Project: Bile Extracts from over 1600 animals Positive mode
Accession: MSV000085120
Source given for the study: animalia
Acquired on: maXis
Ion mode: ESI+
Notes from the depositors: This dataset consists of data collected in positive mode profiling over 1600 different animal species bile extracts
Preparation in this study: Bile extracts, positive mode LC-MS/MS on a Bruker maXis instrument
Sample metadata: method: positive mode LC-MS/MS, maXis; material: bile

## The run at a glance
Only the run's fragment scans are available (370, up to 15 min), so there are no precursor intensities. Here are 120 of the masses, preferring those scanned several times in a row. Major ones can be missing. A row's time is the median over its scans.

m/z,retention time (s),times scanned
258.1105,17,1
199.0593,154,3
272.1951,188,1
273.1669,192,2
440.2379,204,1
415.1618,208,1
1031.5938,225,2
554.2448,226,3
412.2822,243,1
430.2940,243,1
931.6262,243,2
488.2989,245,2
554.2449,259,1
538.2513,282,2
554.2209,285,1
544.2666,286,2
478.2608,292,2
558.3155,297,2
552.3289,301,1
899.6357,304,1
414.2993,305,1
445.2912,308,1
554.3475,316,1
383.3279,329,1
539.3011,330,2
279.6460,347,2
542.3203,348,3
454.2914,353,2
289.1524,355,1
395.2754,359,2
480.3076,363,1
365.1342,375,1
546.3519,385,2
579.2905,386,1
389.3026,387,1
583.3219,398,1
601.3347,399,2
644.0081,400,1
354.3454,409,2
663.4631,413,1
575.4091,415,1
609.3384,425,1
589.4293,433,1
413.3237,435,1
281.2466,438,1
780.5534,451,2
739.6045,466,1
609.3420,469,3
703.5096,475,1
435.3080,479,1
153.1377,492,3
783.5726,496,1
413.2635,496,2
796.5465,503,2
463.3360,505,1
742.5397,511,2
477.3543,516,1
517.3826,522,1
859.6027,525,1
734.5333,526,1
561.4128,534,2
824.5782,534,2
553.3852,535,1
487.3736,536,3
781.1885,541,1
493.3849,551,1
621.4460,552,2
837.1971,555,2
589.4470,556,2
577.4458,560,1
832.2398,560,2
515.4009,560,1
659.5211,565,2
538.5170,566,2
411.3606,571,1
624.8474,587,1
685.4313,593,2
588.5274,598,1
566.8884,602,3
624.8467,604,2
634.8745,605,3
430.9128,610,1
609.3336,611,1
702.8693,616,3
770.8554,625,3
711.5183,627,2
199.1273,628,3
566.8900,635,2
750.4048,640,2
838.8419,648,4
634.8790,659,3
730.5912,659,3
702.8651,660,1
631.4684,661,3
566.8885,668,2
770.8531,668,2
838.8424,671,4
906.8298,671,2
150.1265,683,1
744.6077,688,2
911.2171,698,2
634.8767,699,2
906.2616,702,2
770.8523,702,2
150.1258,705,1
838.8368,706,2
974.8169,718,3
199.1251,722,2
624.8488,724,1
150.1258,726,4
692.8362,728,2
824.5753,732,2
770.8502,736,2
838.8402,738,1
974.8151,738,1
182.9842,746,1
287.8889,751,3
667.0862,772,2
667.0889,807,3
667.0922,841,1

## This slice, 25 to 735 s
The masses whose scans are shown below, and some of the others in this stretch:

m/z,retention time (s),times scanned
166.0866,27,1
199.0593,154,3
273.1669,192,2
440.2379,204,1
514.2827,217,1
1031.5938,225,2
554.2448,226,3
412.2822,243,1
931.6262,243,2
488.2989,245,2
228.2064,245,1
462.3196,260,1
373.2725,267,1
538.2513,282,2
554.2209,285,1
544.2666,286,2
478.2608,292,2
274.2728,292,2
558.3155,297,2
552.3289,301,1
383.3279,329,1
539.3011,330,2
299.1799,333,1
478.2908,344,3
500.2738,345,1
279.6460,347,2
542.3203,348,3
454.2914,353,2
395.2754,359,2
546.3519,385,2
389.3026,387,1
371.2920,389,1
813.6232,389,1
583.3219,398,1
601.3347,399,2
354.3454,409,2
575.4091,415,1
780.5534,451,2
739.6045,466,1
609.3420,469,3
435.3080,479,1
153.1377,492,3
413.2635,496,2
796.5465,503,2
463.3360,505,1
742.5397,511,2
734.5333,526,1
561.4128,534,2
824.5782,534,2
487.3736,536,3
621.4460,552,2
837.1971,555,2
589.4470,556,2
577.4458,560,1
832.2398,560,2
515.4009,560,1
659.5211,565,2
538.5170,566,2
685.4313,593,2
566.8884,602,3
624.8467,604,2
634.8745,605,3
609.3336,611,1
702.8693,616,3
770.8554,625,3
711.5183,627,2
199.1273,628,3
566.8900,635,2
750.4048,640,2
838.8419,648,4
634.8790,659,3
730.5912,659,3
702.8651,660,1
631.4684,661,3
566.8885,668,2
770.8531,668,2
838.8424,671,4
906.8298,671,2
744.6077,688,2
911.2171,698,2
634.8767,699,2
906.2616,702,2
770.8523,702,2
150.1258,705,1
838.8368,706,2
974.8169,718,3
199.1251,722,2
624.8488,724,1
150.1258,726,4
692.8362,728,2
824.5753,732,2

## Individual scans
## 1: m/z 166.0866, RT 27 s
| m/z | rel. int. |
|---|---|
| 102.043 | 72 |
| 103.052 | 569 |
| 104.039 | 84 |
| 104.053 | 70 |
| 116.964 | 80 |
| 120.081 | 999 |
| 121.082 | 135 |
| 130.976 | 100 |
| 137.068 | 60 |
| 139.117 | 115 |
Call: Ion C9H12NO2+, likely [M+H]+ of C9H11NO2; structure open. Estimated probability 0.94.
Candidates for C9H11NO2 [M+H]+, with the chance of each: Phenylalanine, NC(Cc1ccccc1)C(=O)O (0.23); something else (0.77)
Peak assignments: m/z 120.081 C8H10N+ (CH2O2 lost)

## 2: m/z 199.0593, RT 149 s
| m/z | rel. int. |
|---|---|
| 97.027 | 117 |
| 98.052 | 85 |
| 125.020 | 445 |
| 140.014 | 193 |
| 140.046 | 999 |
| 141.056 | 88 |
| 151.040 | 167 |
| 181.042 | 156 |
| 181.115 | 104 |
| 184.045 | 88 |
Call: Tentatively Syringic acid, COc1cc(C(=O)O)cc(OC)c1O or a related isomer (C9H10O5, [M+H]+). Estimated probability 0.58.
Candidates for C9H10O5 [M+H]+, with the chance of each: Syringic acid, COc1cc(C(=O)O)cc(OC)c1O (0.38); 3-Hydroxy-4,5-dimethoxybenzoic acid, COc1cc(C(=O)O)cc(O)c1OC (0.16); something else (0.46)
Peak assignments: m/z 151.040 C8H7O3+ (CH4O2 lost); m/z 97.027 C5H5O2+

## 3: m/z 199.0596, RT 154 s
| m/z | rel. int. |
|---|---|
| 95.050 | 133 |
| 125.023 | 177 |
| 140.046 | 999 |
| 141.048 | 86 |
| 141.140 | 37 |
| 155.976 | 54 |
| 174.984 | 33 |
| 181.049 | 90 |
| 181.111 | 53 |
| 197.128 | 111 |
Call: [M+H]+ of C9H10O5, probably Syringic acid, COc1cc(C(=O)O)cc(OC)c1O. Estimated probability 0.71. Class: Benzene and substituted derivatives.
Candidates for C9H10O5 [M+H]+, with the chance of each: Syringic acid, COc1cc(C(=O)O)cc(OC)c1O (0.71); something else (0.29)
Peak assignments: m/z 181.049 C9H9O4+ (H2O lost); m/z 125.023 C6H5O3+ (C3H6O2 lost); m/z 95.050 C6H7O+

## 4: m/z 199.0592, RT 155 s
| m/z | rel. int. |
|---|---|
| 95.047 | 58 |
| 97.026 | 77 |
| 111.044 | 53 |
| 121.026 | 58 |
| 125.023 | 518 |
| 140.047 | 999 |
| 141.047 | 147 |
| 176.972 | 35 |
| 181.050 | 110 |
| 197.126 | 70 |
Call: [M+H]+ of C9H10O5, probably Syringic acid, COc1cc(C(=O)O)cc(OC)c1O. Estimated probability 0.76. Class: Benzene and substituted derivatives. A better scan would help confirm this.
Candidates for C9H10O5 [M+H]+, with the chance of each: Syringic acid, COc1cc(C(=O)O)cc(OC)c1O (0.76); something else (0.24)
Peak assignments: m/z 181.050 C9H9O4+ (H2O lost); m/z 125.023 C6H5O3+ (C3H6O2 lost); m/z 111.044 C6H7O2+ (C3H4O3 lost)

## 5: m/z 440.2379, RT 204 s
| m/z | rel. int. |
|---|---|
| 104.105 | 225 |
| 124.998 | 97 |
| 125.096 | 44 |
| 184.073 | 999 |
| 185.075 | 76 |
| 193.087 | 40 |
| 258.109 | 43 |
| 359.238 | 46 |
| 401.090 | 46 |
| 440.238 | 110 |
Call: Lipid PC 11:0 (C19H38NO8P, [M+H]+); chains and positions are not fixed. Estimated probability 0.92.
Peak assignments: m/z 440.238 precursor; m/z 258.109 C8H21NO6P+; m/z 125.096 C8H13O+; m/z 124.998 C2H6O4P+

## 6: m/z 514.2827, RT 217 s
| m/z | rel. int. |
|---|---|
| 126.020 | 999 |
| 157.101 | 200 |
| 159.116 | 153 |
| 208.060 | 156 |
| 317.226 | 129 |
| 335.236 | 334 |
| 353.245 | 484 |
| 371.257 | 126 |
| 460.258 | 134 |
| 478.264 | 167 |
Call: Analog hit: taurohyocholic acid | CC(CCC(=O)NCCS(=O)(=O)O)C1CCC2C3C(O)C(O)C4CC(O)CCC4(C)C3CCC12C | [M+H]+ | delta -2.0157 | -H2. Likely C26H43NO7S, observed as [M+H]+. The formula is firmer than the structure.
Peak assignments: m/z 478.264 C26H40NO5S+ (2 H2O lost); m/z 353.245 C24H33O2+; m/z 335.236 C24H31O+; m/z 208.060 C10H10NO4+; m/z 159.116 C12H15+; m/z 157.101 C12H13+; m/z 126.020 C2H8NO3S+

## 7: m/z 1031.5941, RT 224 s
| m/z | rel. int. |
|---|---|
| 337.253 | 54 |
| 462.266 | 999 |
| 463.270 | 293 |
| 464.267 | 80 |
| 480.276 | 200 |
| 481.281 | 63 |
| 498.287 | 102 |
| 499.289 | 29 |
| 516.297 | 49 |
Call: The ion is C52H91N2O14S2+. Estimated probability 1.00. Class: Steroids and steroid derivatives.

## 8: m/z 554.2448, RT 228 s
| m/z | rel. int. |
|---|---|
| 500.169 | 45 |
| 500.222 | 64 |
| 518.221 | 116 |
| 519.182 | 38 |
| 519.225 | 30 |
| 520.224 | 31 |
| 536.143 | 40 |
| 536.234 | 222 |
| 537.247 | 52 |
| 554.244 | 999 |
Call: Losses from the precursor: H2O to 536.234, 2 H2O to 518.221. Ranked ion formulas (unconfirmed): C27H35F3N3O6+ 0.11. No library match.

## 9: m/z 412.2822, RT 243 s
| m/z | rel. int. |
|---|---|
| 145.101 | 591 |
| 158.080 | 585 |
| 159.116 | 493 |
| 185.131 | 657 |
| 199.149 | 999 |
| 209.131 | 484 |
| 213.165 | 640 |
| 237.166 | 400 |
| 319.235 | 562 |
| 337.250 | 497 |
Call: Ion formula probably C26H38NO3+. Possibly formed in the source. Estimated probability 0.87.
Peak assignments: m/z 337.250 C24H33O+ (C2H5NO2 lost); m/z 209.131 C16H17+; m/z 199.149 C15H19+; m/z 185.131 C14H17+; m/z 159.116 C12H15+; m/z 158.080 C7H12NO3+; m/z 145.101 C11H13+

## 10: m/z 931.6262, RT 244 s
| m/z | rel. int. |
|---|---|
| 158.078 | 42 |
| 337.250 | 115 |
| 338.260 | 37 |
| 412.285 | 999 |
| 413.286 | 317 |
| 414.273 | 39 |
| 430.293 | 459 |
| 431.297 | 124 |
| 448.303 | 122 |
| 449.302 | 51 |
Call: The ion is C52H87N2O12+. Estimated probability 1.00. Class: Steroids and steroid derivatives.
Peak assignments: m/z 448.303 C26H42NO5+; m/z 430.293 C26H40NO4+

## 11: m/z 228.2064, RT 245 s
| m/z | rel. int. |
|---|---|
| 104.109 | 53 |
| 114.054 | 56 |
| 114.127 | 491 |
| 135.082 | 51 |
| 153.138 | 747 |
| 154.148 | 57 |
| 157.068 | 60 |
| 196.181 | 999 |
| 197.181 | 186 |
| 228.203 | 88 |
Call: Ion C12H26N3O+, likely [M+H]+ of C12H25N3O; structure open. Estimated probability 0.92.
Candidates for C12H25N3O [M+H]+, with the chance of each: CN=C(NCCOC)N1CC(C)CC(C)C1 (0.44); something else (0.56)
Peak assignments: m/z 196.181 C11H22N3+ (CH4O lost); m/z 153.138 C9H17N2+ (C3H9NO lost); m/z 114.127 C7H16N+

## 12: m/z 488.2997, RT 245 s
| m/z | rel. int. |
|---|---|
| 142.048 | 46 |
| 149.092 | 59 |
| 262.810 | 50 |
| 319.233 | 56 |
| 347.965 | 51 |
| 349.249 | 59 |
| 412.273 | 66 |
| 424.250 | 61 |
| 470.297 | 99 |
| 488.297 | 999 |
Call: Ion formula probably C26H43NNaO6+. A better scan would help confirm this.

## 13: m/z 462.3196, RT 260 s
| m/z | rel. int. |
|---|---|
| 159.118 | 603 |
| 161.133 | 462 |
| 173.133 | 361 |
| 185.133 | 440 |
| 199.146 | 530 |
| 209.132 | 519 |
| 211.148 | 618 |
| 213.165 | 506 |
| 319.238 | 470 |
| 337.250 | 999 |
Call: The ion is C27H44NO5+. Estimated probability 0.96. Class: Steroids and steroid derivatives.
Peak assignments: m/z 337.250 C24H33O+; m/z 319.238 C24H31+; m/z 213.165 C16H21+; m/z 211.148 C16H19+; m/z 209.132 C16H17+; m/z 199.146 C15H19+; m/z 173.133 C13H17+; m/z 161.133 C12H17+

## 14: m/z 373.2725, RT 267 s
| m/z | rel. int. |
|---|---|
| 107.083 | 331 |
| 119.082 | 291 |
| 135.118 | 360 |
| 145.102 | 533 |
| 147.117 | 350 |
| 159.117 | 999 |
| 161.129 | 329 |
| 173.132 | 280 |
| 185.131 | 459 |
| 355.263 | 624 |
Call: The ion is C24H37O3+.

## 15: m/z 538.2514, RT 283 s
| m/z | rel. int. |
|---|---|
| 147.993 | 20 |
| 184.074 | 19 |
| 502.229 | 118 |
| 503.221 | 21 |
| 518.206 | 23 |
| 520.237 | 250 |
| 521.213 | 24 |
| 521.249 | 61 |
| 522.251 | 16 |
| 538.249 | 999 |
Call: Losses from the precursor: H2O to 520.237, 2 H2O to 502.229. Formula: undetermined. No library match.

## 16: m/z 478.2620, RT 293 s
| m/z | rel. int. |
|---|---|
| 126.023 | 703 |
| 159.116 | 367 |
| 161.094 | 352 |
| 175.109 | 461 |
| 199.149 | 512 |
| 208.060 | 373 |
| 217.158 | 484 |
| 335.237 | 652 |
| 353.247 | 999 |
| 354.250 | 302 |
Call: Ion C26H40NO5S+, likely [M+H]+ of C26H39NO5S; structure open. Estimated probability 0.83. Class: Steroids and steroid derivatives.
Candidates, with the chance of each: CC(CCC(=O)NCCS(=O)(=O)O)C1CCC2C3C=CC4=CC(=O)CCC4(C)C3CCC12C as [M+H]+ (in silico) (0.19); CC(CCC(=O)NCCS(=O)(=O)O)C1CCC2C3C(O)CC4=CC(=O)CCC4(C)C3CCC12C as [M+H-H2O]+ (0.06); something else (0.75)
Peak assignments: m/z 217.158 C15H21O+; m/z 208.060 C10H10NO4+; m/z 199.149 C15H19+; m/z 161.094 C11H13O+; m/z 159.116 C12H15+; m/z 126.023 C2H8NO3S+

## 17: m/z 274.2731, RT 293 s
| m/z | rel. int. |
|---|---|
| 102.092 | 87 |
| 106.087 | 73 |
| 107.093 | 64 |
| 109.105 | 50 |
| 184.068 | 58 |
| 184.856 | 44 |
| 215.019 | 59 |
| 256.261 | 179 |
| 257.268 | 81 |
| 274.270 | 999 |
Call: Ion C16H36NO2+, likely [M+H]+ of C16H35NO2; structure open.

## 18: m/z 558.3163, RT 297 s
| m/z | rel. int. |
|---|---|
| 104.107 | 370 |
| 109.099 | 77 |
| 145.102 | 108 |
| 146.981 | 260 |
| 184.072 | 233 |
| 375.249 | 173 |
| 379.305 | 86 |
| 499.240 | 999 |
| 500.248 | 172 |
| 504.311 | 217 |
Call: Tentatively the lipid PC 18:1 (C26H50NO8P, [M+Na]+). Estimated probability 0.66.
Peak assignments: m/z 504.311 C25H47NO7P+ (CH3NaO lost); m/z 499.240 C23H41NaO8P+ (C3H9N lost); m/z 146.981 C2H5NaO4P+; m/z 104.107 C5H14NO+

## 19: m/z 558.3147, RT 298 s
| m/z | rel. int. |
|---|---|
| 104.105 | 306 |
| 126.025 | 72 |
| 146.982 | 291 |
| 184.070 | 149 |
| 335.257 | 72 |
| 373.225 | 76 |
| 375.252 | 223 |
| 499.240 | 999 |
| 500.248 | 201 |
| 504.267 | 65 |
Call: Lipid PC 18:1 (C26H50NO8P, [M+Na]+); chains and positions are not fixed. Estimated probability 0.90.
Peak assignments: m/z 499.240 C23H41NaO8P+ (C3H9N lost); m/z 104.105 C5H14NO+

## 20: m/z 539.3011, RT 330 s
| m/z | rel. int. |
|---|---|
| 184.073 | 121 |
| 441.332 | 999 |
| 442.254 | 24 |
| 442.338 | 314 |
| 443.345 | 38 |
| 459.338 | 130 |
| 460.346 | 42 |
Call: Ion C27H48NaO7S+, likely [M+Na]+ of C27H48O7S; structure open. Estimated probability 0.99. Class: Steroids and steroid derivatives.
Peak assignments: m/z 459.338 C27H48NaO4+ (SO3 lost); m/z 441.332 C27H46NaO3+ (H2O4S lost)

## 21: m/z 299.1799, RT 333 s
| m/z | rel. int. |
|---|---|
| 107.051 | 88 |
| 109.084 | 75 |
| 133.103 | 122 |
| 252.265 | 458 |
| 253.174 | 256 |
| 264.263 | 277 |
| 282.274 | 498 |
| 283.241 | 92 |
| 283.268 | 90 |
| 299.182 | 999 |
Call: Losses from the precursor: CH2O2 to 253.174. Formula: undetermined. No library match.

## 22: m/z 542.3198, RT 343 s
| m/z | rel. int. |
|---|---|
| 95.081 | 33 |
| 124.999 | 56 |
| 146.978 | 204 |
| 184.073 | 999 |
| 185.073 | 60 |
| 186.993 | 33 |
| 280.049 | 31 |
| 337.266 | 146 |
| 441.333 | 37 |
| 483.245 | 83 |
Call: Ion formula probably C26H50NNaO7P+. Estimated probability 0.87. Class: Glycerophospholipids.
Peak assignments: m/z 483.245 C23H41NaO7P+ (C3H9N lost)

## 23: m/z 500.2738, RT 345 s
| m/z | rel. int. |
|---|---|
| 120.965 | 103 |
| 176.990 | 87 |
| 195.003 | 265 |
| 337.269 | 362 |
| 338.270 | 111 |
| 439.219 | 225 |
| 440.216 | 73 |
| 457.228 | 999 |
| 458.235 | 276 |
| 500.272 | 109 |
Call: Ion C23H44NNaO7P+, likely [M+Na]+ of C23H44NO7P; structure open. Estimated probability 0.96. Class: Glycerophospholipids.
Peak assignments: m/z 500.272 precursor; m/z 457.228 C21H39NaO7P+ (C2H5N lost); m/z 440.216 C20H36NNaO6P+ (C3H8O lost); m/z 439.219 C21H37NaO6P+ (C2H7NO lost)

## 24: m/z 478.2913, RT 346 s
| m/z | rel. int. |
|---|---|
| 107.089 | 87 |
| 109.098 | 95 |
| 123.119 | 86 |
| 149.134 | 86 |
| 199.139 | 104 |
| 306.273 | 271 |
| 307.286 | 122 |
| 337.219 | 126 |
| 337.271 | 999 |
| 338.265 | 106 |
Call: Elutes with scan 23, and together they fit one molecule, C23H44NO7P, as [M+Na]+ there and [M+H]+ here. lysophosphatidylethanolamine; LPE 18:2; C23H44NO7P; [M+H]+.
Peak assignments: m/z 338.265 C20H36NO3+; m/z 337.271 C21H37O3+

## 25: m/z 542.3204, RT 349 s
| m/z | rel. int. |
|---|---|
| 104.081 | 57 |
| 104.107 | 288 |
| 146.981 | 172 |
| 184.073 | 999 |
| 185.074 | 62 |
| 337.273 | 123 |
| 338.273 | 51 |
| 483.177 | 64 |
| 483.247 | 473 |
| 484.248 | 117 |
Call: Ion formula probably C26H50NNaO7P+. Estimated probability 0.87. Class: Glycerophospholipids.
Peak assignments: m/z 483.247 C23H41NaO7P+ (C3H9N lost); m/z 337.273 C21H37O3+; m/z 146.981 C2H5NaO4P+; m/z 104.107 C5H14NO+

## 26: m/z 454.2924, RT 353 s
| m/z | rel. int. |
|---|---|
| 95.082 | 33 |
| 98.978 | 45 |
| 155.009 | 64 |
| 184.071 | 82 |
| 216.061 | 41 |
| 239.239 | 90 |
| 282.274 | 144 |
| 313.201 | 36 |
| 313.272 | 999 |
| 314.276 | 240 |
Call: The ion is C21H45NO7P+. Estimated probability 0.96. Class: Glycerophospholipids. A better scan would help confirm this.
Peak assignments: m/z 313.272 C19H37O3+; m/z 216.061 C5H15NO6P+; m/z 184.071 C5H15NO4P+; m/z 155.009 C3H8O5P+

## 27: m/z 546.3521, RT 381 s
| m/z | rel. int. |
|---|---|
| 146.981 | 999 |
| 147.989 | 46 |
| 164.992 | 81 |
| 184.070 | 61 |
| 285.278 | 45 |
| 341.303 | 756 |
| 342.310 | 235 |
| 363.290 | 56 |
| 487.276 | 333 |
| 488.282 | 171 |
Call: Likely the lipid LPC 18:0 (C26H54NO7P, [M+Na]+). Estimated probability 0.74.
Peak assignments: m/z 487.276 C23H45NaO7P+ (C3H9N lost); m/z 363.290 C23H39O3+; m/z 341.303 C21H41O3+; m/z 285.278 C18H37O2+; m/z 164.992 C2H7NaO5P+; m/z 146.981 C2H5NaO4P+

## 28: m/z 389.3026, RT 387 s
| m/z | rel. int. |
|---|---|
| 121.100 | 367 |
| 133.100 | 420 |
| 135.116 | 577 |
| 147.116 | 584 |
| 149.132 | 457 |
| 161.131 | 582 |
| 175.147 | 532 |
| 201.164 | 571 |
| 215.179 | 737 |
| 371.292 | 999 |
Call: The ion is C25H41O3+. Estimated probability 1.00. Class: Steroids and steroid derivatives.
Candidates for C25H42O4 [M+H-H2O]+, with the chance of each: Methyl Deoxycholate, COC(=O)CCC(C)C1CCC2C3CCC4CC(O)CCC4(C)C3CC(O)C12C (0.23); COC1CCC2(C)C(CCC3C2CC(O)C2(C)C(C(C)CCC(=O)O)CCC32)C1 (0.03); something else (0.74)
Peak assignments: m/z 371.292 C25H39O2+ (H2O lost); m/z 215.179 C16H23+; m/z 201.164 C15H21+; m/z 175.147 C13H19+; m/z 161.131 C12H17+; m/z 149.132 C11H17+; m/z 147.116 C11H15+; m/z 135.116 C10H15+; m/z 133.100 C10H13+; m/z 121.100 C9H13+

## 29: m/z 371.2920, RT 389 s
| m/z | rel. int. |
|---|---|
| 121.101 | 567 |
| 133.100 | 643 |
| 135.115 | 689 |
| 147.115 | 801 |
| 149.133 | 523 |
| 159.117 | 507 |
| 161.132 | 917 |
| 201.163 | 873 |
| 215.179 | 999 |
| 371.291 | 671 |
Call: The ion is C25H39O2+. Estimated probability 1.00. Class: Steroids and steroid derivatives.
Peak assignments: m/z 371.291 precursor; m/z 215.179 C16H23+; m/z 201.163 C15H21+; m/z 161.132 C12H17+; m/z 159.117 C12H15+; m/z 149.133 C11H17+; m/z 147.115 C11H15+; m/z 135.115 C10H15+; m/z 133.100 C10H13+; m/z 121.101 C9H13+

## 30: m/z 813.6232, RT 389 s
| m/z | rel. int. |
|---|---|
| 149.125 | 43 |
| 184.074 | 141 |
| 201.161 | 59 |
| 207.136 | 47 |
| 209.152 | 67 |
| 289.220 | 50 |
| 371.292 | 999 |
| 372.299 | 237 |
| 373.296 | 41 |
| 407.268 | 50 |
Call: The ion is C50H85O8+. Estimated probability 1.00. Class: Steroids and steroid derivatives.
Peak assignments: m/z 371.292 C25H39O2+; m/z 209.152 C13H21O2+; m/z 207.136 C13H19O2+

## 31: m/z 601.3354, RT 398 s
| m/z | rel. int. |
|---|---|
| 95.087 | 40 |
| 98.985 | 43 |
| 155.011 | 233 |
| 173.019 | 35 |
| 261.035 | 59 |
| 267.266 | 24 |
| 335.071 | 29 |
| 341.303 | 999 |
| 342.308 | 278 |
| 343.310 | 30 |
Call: Likely the lipid LPI 18:0 (C27H53O12P, [M+H]+). Estimated probability 0.78.
Peak assignments: m/z 341.303 C21H41O3+; m/z 98.985 H4O4P+

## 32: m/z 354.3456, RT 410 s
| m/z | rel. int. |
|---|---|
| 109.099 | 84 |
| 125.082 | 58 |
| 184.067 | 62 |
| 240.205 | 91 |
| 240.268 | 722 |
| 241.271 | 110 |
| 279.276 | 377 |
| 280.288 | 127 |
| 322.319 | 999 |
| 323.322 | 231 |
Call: Losses from the precursor: CH4O to 322.319. Ranked ion formulas (unconfirmed): C21H44N3O+ 0.13. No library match.

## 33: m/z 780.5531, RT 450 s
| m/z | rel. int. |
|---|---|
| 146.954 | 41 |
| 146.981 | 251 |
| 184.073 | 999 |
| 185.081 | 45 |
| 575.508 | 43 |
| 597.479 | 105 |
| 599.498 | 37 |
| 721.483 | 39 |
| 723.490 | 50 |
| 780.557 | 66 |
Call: Ion formula probably C42H80NNaO8P+. Estimated probability 0.62. Class: Glycerophospholipids.
Peak assignments: m/z 780.557 precursor; m/z 723.490 C39H73NaO8P+ (C3H7N lost); m/z 185.081 C9H13O4+; m/z 146.981 C2H5NaO4P+

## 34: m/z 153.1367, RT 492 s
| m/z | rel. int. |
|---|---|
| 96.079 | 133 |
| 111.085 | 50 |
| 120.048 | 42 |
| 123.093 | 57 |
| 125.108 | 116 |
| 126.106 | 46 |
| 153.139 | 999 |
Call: The ion is C9H17N2+. Estimated probability 0.92.
Peak assignments: m/z 153.139 precursor; m/z 125.108 C7H13N2+ (C2H4 lost); m/z 96.079 C6H10N+ (C3H7N lost)

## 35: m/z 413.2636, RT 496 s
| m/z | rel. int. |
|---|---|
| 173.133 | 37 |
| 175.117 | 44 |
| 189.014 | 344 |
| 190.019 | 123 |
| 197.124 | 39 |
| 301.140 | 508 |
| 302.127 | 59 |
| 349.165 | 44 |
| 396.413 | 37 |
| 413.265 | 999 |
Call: Tentatively Dioctyl Phthalate, CCCCCCCCOC(=O)c1ccccc1C(=O)OCCCCCCCC or a related isomer (C24H38O4, [M+Na]+). Estimated probability 0.58. Class: Benzene and substituted derivatives.
Peak assignments: m/z 413.265 precursor; m/z 301.140 C16H22NaO4+; m/z 189.014 C8H6NaO4+

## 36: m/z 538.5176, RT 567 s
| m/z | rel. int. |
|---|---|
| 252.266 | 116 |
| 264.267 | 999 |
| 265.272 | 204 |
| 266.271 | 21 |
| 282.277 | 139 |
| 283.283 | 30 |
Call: ceramide; Cer 18:1;O2/16:0; C34H67NO3; [M+H]+.
Peak assignments: m/z 282.277 C18H36NO+; m/z 264.267 C18H34N+; m/z 252.266 C17H34N+

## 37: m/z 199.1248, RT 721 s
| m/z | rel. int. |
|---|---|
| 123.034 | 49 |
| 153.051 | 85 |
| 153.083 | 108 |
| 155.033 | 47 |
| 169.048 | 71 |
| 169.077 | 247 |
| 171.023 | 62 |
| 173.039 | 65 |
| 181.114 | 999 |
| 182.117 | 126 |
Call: Losses from the precursor: H2O to 181.114, C2H6O to 153.083. Formula: undetermined. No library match.

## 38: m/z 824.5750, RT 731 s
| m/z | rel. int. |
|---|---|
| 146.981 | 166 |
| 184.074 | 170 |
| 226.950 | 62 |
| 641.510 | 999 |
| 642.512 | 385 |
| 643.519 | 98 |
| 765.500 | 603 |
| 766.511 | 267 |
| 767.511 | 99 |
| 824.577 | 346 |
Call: Lipid PC 38:5;O (C46H82NO9P, [M+H]+); chains and positions are not fixed. Estimated probability 0.91.
Peak assignments: m/z 824.577 precursor; m/z 765.500 C43H74O9P+ (C3H9N lost); m/z 643.519 C41H72O3P+

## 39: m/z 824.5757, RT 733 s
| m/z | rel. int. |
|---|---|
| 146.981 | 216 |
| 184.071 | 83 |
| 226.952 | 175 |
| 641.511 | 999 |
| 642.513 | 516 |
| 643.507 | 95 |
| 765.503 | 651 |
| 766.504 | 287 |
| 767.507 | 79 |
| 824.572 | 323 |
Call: Lipid PC 38:5;O (C46H82NO9P, [M+H]+); chains and positions are not fixed. Estimated probability 0.90.
Peak assignments: m/z 824.572 precursor; m/z 765.503 C43H74O9P+ (C3H9N lost); m/z 184.071 C5H15NO4P+

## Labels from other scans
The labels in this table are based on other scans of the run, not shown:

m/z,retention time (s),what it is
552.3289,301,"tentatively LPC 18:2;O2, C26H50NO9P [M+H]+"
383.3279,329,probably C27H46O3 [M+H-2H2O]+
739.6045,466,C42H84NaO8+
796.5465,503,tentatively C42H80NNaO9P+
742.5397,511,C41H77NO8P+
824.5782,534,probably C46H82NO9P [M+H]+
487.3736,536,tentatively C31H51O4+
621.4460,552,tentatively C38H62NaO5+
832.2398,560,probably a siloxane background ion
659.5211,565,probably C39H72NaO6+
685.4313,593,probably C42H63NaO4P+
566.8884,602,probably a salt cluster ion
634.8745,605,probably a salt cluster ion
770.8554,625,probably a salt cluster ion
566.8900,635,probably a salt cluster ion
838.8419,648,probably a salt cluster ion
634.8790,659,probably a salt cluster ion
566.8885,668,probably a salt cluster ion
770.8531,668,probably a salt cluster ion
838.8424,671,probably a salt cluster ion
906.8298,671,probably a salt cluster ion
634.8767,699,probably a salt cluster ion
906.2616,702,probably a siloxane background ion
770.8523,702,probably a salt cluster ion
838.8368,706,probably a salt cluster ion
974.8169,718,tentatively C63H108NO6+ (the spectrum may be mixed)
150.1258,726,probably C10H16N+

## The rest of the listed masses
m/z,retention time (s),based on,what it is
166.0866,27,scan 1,probably C9H11NO2 [M+H]+
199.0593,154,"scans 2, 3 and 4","likely Syringic acid, C9H10O5 [M+H]+"
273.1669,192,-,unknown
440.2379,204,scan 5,"PC 11:0, C19H38NO8P [M+H]+"
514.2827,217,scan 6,probably C26H43NO7S [M+H]+
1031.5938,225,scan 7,C52H91N2O14S2+
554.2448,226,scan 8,unknown
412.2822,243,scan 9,tentatively C26H38NO3+
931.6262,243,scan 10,C52H87N2O12+
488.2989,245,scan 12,tentatively C26H43NNaO6+
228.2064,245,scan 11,probably C12H25N3O [M+H]+
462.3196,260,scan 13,C27H44NO5+
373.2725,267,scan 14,probably C24H37O3+
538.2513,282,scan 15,unknown
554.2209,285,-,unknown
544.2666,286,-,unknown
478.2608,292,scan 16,probably C26H39NO5S [M+H]+
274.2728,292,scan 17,probably C16H35NO2 [M+H]+
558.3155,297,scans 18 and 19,"PC 18:1, C26H50NO8P [M+Na]+"
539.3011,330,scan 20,probably C27H48O7S [M+Na]+
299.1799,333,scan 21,unknown
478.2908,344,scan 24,"LPE 18:2, C23H44NO7P [M+H]+"
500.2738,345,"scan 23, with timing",probably [M+Na]+ of the molecule that gives 478.2908 (LPE 18:2)
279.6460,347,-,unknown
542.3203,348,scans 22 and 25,tentatively C26H50NNaO7P+
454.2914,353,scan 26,probably C21H45NO7P+
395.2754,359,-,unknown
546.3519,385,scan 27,"likely LPC 18:0, C26H54NO7P [M+Na]+"
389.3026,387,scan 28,C25H41O3+
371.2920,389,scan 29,C25H39O2+
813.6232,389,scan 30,C50H85O8+
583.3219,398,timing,probably [M+H-H2O]+ of the molecule that gives 601.3347 (likely LPI 18:0)
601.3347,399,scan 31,"likely LPI 18:0, C27H53O12P [M+H]+"
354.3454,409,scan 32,unknown
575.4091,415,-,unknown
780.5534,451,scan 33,tentatively C42H80NNaO8P+
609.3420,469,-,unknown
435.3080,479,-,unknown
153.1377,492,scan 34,C9H17N2+
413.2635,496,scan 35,"tentatively Dioctyl Phthalate or an isomer, C24H38O4 [M+Na]+, usually a lab contaminant"
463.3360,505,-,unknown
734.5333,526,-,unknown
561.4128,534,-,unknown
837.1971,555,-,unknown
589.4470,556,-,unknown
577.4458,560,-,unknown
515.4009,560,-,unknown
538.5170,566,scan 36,"Cer 18:1;O2/16:0, C34H67NO3 [M+H]+"
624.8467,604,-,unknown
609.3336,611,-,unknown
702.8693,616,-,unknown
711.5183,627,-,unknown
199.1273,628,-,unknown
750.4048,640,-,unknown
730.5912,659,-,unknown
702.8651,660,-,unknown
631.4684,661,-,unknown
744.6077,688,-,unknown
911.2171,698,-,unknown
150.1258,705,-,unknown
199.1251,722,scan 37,unknown
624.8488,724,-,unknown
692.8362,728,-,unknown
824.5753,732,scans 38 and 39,"PC 38:5;O, C46H82NO9P [M+H]+"

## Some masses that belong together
- At 344 s, 2 masses probably come from one molecule, LPE 18:2 (C23H44NO7P): 478.2908 [M+H]+ and 500.2738 [M+Na]+.
- At 399 s, 2 masses probably come from one molecule, likely LPI 18:0 (C27H53O12P): 601.3347 [M+H]+ and 583.3219 [M+H-H2O]+.